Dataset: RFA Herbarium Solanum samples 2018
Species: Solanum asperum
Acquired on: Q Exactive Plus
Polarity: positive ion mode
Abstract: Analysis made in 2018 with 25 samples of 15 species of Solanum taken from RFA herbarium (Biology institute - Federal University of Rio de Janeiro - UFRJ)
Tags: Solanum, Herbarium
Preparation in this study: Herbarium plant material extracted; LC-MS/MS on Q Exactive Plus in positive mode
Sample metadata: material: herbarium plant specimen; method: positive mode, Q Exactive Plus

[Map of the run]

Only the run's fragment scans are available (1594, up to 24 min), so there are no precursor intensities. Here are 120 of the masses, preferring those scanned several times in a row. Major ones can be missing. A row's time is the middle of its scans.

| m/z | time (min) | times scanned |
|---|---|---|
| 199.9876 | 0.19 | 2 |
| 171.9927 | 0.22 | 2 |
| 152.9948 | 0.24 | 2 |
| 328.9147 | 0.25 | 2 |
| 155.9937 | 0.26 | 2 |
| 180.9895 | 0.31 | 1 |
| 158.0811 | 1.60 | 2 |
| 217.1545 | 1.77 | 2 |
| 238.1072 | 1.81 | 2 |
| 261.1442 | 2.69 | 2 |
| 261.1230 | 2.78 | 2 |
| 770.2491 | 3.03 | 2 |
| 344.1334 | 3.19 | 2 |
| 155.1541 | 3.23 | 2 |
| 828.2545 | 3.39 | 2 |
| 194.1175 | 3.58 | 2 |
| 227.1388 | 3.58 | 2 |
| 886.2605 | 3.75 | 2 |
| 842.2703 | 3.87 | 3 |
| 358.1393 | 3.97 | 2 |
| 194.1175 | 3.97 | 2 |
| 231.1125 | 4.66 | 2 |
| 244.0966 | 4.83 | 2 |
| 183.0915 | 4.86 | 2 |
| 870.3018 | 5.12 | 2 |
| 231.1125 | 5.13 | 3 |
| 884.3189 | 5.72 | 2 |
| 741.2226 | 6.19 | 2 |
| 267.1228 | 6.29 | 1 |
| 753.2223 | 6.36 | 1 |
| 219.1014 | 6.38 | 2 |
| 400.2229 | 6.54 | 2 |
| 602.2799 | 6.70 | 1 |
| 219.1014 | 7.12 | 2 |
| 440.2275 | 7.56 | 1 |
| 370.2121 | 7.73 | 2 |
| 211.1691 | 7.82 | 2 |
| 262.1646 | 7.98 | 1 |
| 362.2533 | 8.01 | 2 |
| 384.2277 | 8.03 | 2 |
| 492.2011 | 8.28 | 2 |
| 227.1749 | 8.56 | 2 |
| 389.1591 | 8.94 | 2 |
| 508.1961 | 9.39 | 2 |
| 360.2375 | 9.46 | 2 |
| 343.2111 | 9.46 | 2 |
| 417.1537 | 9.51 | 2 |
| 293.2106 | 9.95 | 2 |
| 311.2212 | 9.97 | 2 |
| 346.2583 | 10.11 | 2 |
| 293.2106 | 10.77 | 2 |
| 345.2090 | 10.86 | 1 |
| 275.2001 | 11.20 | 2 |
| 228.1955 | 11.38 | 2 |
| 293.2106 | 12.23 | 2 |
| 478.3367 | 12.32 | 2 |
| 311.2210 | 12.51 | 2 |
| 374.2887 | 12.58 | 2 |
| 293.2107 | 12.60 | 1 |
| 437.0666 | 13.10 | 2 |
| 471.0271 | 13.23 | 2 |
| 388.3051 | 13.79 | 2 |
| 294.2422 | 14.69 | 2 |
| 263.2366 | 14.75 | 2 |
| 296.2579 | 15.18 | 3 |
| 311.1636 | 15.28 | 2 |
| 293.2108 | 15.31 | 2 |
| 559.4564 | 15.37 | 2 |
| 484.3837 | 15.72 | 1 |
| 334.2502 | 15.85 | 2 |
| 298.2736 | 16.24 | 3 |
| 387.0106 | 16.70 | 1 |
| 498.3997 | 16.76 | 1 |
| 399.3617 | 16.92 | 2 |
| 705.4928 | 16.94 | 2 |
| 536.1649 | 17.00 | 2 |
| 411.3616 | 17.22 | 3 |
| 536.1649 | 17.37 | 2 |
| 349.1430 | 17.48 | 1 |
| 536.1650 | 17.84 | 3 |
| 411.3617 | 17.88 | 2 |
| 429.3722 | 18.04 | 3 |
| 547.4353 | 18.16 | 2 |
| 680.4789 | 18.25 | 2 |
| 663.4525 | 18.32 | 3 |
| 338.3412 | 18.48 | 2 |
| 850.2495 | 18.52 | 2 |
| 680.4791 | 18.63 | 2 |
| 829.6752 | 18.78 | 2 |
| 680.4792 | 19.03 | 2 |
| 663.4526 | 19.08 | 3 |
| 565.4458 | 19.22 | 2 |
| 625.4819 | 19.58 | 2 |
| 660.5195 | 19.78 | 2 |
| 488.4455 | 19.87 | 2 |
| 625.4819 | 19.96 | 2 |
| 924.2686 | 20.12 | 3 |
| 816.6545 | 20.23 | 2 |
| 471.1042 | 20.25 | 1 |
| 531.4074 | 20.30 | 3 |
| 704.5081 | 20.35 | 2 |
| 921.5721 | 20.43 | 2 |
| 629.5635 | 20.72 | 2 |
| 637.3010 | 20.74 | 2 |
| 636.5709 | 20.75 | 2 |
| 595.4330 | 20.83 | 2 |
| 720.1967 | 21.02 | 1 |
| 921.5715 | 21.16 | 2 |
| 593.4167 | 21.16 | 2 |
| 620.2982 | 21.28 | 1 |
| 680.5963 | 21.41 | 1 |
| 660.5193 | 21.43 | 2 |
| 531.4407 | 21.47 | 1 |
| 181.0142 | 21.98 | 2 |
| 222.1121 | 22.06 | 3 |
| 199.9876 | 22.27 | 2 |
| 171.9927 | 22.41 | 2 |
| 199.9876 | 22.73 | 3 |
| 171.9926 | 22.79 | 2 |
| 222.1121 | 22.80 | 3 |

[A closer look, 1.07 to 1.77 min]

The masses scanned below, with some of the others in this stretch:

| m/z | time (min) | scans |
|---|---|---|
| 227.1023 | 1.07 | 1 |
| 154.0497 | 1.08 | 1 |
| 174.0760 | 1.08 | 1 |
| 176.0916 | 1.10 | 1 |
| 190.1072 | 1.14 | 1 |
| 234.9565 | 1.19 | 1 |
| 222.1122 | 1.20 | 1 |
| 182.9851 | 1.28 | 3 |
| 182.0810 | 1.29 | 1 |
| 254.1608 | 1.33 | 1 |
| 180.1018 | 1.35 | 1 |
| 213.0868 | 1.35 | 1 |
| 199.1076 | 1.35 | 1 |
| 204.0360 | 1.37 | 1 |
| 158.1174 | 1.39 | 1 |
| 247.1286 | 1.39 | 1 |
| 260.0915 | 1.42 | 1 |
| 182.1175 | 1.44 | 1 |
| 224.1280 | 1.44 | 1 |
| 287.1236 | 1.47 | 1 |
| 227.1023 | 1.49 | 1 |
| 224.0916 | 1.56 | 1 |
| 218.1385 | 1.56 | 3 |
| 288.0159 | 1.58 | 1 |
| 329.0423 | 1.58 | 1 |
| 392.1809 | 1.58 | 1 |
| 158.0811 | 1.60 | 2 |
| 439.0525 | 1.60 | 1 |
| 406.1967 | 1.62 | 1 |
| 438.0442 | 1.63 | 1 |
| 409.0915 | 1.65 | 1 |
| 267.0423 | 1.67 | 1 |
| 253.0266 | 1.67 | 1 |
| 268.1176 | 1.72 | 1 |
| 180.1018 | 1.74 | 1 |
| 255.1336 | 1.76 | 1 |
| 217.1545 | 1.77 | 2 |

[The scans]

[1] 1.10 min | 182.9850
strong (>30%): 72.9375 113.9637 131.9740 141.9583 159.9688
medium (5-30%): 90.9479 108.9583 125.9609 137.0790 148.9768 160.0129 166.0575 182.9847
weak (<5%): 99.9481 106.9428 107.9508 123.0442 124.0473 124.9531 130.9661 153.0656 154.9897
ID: Reads as inorganic or metal-containing ion. Estimated probability 0.80.

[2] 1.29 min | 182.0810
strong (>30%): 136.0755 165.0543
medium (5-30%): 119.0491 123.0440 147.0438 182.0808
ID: Tyrosine, C9H11NO3, [M+H]+, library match (level 2). SMILES NC(Cc1ccc(O)cc1)C(=O)O

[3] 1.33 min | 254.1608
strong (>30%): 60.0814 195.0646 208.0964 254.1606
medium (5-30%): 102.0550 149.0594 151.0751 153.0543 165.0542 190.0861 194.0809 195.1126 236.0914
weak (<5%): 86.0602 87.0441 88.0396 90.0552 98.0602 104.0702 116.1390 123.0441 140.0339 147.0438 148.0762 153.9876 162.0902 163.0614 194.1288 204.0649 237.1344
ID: Ion formula probably C11H20N5O2+. The call may need more than this one scan.

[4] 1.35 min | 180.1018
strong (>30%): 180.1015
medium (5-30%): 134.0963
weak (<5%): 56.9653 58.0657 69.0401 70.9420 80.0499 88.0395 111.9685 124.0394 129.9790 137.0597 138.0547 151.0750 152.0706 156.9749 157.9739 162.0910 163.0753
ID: Ion C10H14NO2+, likely [M+H]+ of C10H13NO2; structure open. Estimated probability 0.92.
Possible structures for C10H13NO2 [M+H]+ (probability): N-Methylphenylalanine, CNC(Cc1ccccc1)C(=O)O, p=0.12 | N-Methylnorsalsolinol, CN1CCc2cc(O)c(O)cc2C1, p=0.06 | none of these, p=0.82

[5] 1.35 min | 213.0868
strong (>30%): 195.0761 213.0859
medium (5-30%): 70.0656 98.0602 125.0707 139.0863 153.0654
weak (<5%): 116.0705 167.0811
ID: Losses from the precursor: H2O to 195.0761. [M+H]+ of C9H12N2O4; a weak lead is O=C(O)CC1NC(=O)C2CCCN2C1=O or something close to it. Estimated probability 0.54.

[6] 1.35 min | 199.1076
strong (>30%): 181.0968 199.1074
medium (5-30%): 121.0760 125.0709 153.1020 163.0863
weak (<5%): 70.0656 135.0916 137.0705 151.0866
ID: Ion C9H15N2O3+, likely [M+H]+ of C9H14N2O3; structure open. Estimated probability 0.97.
Possible structures for C9H14N2O3 [M+H]+ (probability): 2-Methyl-3-(2',3',4'-trihydroxybutyl)pyrazine, Cc1nccnc1CC(O)C(O)CO, p=0.26 | 4-(6-methylpyrazin-2-yl)butane-1,2,3-triol, Cc1cncc(CC(O)C(O)CO)n1, p=0.22 | none of these, p=0.52

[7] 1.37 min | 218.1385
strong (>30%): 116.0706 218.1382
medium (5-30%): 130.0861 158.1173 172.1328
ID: The ion is C10H20NO4+. Estimated probability 1.00.

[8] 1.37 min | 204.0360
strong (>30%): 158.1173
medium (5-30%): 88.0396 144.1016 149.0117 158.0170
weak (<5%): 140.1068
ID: No formula scored well. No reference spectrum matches.

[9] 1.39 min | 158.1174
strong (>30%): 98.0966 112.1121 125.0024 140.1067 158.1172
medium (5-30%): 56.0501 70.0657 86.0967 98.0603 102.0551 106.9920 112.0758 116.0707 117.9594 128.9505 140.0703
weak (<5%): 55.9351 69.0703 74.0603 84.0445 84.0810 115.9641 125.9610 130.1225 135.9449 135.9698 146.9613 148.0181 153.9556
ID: The ion is C8H16NO2+. Possibly formed in the source. Estimated probability 0.98.

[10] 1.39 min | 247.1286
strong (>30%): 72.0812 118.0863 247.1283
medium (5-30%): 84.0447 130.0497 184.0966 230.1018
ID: Losses from the precursor: NH3 to 230.1018, C5H7NO3 to 118.0863. Likely gamma-glutamylvaline, CC(C)C(NC(=O)CCC(N)C(=O)O)C(=O)O (C10H18N2O5, [M+H]+). Estimated probability 0.70. Class: Carboxylic acids and derivatives.
Possible structures for C10H18N2O5 [M+H]+ (probability): gamma-glutamylvaline, CC(C)C(NC(=O)CCC(N)C(=O)O)C(=O)O, p=0.70 | 2-amino-5-[[(1S)-1-carboxybutyl]amino]-5-oxopentanoic acid, CCCC(NC(=O)CCC(N)C(=O)O)C(=O)O, p=0.04 | none of these, p=0.26

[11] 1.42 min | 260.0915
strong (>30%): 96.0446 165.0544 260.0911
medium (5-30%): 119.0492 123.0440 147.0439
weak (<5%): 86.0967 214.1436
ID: Ion C14H14NO4+, likely [M]+ of C14H14NO4; structure open. Estimated probability 0.91.
Possible structures for C14H14NO4 [M]+ (probability): O=C(O)C(Cc1ccc(O)cc1)[n+]1cccc(O)c1 (in silico), p=0.21 | none of these, p=0.79

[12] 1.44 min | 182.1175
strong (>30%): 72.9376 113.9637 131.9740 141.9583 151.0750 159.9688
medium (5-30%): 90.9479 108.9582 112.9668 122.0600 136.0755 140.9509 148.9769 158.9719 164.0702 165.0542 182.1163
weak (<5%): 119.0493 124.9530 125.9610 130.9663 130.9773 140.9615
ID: Losses from the precursor: CH5N to 151.0750, C2H6O to 136.0755. Ion C10H16NO2+, likely [M+H]+ of C10H15NO2; structure open. Much of the strong signal is not assigned to this ion.

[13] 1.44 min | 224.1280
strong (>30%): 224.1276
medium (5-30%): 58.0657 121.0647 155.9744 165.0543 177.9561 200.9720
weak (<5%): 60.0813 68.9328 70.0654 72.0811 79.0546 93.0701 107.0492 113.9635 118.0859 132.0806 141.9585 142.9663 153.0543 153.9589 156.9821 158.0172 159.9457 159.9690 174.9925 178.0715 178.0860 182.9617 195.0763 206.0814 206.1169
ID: Losses from the precursor: C2H6O to 178.0860, C3H9N to 165.0543. Ion formula probably C12H18NO3+. Estimated probability 0.66.

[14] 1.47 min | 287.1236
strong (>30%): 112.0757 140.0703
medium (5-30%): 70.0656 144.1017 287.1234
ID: Ion C12H19N2O6+, likely [M+H]+ of C12H18N2O6; structure open. Estimated probability 0.99.
Possible structures for C12H18N2O6 [M+H]+ (probability): CC(=O)N1CCCC1C(=O)NC(CCC(=O)O)C(=O)O (in silico), p=0.10 | none of these, p=0.90

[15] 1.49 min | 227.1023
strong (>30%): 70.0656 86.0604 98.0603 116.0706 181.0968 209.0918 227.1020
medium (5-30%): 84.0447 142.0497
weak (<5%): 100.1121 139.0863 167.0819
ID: Ion C10H15N2O4+, likely [M+H]+ of C10H14N2O4; structure open. Estimated probability 0.70.

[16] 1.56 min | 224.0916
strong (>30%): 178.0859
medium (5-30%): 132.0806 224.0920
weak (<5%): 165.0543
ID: Ion C11H14NO4+, likely [M+H]+ of C11H13NO4; structure open. Estimated probability 0.98.
Possible structures for C11H13NO4 [M+H]+ (probability): 2-(carboxymethylamino)-3-phenylpropanoic acid, O=C(O)CNC(Cc1ccccc1)C(=O)O, p=0.35 | none of these, p=0.65

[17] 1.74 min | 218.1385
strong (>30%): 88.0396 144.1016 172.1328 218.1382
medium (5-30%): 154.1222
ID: The ion is C10H20NO4+. Estimated probability 1.00.

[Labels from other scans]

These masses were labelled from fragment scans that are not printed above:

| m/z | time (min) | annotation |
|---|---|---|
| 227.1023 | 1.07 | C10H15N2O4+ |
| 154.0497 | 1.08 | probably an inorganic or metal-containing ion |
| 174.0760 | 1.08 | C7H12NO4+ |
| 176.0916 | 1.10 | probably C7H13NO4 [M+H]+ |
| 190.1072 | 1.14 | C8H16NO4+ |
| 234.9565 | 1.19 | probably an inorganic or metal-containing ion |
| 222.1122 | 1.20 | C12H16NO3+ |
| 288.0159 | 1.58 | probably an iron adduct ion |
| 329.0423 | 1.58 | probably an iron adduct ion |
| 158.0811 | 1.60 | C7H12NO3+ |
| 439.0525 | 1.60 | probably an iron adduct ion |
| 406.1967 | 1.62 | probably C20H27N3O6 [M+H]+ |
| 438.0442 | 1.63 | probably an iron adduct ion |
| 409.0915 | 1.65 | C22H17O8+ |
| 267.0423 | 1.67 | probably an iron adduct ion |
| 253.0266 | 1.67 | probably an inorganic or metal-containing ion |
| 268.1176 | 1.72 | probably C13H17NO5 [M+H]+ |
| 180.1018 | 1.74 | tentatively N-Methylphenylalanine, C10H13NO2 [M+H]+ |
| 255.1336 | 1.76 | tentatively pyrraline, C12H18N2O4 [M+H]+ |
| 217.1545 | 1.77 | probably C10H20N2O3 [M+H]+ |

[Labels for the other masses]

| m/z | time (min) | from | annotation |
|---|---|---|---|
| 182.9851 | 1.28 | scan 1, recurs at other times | probably an inorganic or metal-containing ion (perhaps background, or a peak's tail) |
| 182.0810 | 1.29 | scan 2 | putatively Tyrosine, C9H11NO3 [M+H]+ |
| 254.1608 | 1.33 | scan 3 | tentatively C11H20N5O2+ |
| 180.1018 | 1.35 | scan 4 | probably C10H13NO2 [M+H]+ |
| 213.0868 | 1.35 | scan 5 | tentatively O=C(O)CC1NC(=O)C2CCCN2C1=O or an isomer, C9H12N2O4 [M+H]+ |
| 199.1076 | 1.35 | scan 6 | probably C9H14N2O3 [M+H]+ |
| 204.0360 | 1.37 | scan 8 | unknown |
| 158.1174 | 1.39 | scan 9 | C8H16NO2+ |
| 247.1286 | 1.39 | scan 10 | likely gamma-glutamylvaline, C10H18N2O5 [M+H]+ |
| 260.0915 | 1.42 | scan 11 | probably C14H14NO4 [M]+ |
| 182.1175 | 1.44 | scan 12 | probably C10H15NO2 [M+H]+ (the spectrum may be mixed) |
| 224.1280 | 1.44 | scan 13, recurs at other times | tentatively C12H18NO3+ (perhaps background, or a peak's tail) |
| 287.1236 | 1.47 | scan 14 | probably C12H18N2O6 [M+H]+ |
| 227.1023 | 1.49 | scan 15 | probably C10H14N2O4 [M+H]+ |
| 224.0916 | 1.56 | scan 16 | probably C11H13NO4 [M+H]+ |
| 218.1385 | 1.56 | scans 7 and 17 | C10H20NO4+ |
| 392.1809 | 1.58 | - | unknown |